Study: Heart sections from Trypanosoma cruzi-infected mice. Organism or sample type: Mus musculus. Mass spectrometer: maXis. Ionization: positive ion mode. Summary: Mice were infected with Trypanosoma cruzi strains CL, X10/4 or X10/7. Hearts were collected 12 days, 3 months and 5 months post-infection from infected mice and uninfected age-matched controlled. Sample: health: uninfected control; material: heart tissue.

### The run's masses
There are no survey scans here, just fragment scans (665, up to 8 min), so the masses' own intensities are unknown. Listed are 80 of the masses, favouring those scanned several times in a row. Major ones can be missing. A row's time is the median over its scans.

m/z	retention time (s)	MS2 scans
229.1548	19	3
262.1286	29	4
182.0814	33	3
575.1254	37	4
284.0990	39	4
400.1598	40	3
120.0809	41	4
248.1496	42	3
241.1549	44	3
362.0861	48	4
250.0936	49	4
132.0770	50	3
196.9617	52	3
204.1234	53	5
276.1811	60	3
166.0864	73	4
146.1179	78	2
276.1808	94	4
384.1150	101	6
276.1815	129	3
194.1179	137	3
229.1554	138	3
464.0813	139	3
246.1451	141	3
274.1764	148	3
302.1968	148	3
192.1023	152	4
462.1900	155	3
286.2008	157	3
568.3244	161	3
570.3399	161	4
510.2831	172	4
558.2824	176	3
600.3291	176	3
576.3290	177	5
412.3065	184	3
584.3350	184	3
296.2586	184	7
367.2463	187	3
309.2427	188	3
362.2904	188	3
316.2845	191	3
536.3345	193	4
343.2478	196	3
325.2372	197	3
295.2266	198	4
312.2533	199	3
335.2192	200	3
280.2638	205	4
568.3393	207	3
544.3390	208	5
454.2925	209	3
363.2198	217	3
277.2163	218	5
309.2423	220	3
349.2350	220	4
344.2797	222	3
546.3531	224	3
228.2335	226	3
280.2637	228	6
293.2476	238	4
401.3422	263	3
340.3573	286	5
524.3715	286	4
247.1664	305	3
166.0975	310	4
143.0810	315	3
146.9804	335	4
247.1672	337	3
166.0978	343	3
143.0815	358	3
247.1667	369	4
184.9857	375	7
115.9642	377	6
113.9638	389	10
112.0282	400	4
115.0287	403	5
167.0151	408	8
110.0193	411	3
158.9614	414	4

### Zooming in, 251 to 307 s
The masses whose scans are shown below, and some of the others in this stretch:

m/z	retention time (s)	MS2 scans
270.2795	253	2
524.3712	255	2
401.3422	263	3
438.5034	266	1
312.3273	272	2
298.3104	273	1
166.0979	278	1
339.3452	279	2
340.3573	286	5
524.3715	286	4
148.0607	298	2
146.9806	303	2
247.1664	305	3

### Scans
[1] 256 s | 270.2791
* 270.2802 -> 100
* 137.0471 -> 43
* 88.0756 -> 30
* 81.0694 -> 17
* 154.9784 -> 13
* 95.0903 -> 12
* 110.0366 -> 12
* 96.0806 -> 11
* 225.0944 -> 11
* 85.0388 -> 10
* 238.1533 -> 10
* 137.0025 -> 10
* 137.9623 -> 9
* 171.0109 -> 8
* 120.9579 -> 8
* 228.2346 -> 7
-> Best ion formula, uncertain: C17H36NO+.

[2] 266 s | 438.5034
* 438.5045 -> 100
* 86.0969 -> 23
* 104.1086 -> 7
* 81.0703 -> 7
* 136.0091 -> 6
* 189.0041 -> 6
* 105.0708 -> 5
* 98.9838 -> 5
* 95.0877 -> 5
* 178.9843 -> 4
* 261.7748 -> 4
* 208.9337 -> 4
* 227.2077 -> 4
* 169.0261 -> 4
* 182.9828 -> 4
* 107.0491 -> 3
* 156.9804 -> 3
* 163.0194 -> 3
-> Best ion formula, uncertain: C30H64N+.

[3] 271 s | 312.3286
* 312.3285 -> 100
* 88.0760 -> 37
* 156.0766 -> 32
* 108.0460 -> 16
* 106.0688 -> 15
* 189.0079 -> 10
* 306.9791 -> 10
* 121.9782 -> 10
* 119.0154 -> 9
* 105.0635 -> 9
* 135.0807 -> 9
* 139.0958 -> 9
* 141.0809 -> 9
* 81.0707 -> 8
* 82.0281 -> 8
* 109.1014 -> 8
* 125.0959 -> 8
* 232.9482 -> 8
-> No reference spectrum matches. Formula: undetermined. By mass alone: 109.1014 C8H13+, 88.0760 C4H10NO+, 82.0281 C4H4NO+, 81.0707 C6H9+.

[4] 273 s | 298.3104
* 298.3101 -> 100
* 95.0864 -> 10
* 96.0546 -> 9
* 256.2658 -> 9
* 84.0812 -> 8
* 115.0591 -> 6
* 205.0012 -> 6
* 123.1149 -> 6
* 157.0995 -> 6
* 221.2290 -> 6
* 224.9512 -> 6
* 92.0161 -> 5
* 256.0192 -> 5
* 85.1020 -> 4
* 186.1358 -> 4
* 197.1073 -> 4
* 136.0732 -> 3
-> Best ion formula, uncertain: C19H40NO+.

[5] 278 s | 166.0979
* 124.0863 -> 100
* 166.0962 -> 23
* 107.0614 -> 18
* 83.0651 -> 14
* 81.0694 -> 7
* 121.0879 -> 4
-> Ion C8H12N3O+, likely [M+H]+ of C8H11N3O; structure open. Estimated probability 0.81.
Candidates for C8H11N3O [M+H]+, with the chance of each: CC(=O)Nc1nc(N)ccc1C (in silico) (0.07); CC(=O)Nc1ccc(C)c(N)n1 (in silico) (0.03); CC(=O)Nc1cc(C)cc(N)n1 (in silico) (0.03); something else (0.87)
Assigned peaks: 166.0962: precursor; 124.0863: C6H10N3+; 81.0694: C6H9+

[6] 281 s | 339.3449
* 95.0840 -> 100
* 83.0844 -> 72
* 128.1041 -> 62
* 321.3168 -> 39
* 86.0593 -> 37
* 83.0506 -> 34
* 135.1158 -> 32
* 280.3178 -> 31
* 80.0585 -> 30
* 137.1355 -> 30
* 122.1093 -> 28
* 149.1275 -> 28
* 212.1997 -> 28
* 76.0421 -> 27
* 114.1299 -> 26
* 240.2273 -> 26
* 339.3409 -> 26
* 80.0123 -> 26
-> Best ion formula, uncertain: C22H44NO+. The selected precursor is its M+1 isotope peak.

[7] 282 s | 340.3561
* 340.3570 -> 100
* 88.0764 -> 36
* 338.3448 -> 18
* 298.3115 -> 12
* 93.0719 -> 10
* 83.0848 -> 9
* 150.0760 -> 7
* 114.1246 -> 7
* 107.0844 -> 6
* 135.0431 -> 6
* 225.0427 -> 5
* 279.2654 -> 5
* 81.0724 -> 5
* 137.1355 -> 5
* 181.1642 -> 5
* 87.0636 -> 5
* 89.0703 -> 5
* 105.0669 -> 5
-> Ion formula C22H46NO+; adduct and structure open. A better scan would help confirm this.

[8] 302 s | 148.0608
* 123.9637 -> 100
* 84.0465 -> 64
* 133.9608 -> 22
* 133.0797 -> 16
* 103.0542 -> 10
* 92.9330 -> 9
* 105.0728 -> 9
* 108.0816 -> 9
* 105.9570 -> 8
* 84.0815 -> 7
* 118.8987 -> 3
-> Ion formula C5H10NO4+; adduct and structure open. Much of the strong signal is not assigned to this ion.

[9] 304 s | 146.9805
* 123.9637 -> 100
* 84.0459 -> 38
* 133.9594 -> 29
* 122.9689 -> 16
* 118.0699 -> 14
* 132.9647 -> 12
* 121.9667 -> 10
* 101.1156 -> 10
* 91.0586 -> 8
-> Likely inorganic or metal-containing ion. Estimated probability 0.80.

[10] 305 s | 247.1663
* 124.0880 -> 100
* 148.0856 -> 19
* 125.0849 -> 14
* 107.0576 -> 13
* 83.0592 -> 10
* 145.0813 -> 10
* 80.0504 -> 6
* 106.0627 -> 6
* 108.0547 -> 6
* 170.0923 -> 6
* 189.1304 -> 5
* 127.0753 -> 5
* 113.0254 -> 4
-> Ion formula C12H19N6+; adduct and structure open. A better scan would help confirm this.

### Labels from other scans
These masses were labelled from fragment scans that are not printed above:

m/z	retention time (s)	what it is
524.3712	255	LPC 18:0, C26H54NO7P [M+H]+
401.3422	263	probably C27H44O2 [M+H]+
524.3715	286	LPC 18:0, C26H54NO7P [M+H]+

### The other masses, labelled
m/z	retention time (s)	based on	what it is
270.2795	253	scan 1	tentatively C17H36NO+
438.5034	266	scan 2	tentatively C30H64N+
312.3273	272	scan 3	unassigned
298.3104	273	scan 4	tentatively C19H40NO+
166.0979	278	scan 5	probably C8H11N3O [M+H]+
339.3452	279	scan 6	perhaps an isotope peak of C22H44NO+
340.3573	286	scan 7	probably C22H46NO+
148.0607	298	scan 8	probably C5H10NO4+ (the spectrum may be mixed)
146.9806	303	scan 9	probably an inorganic or metal-containing ion
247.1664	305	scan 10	probably C12H19N6+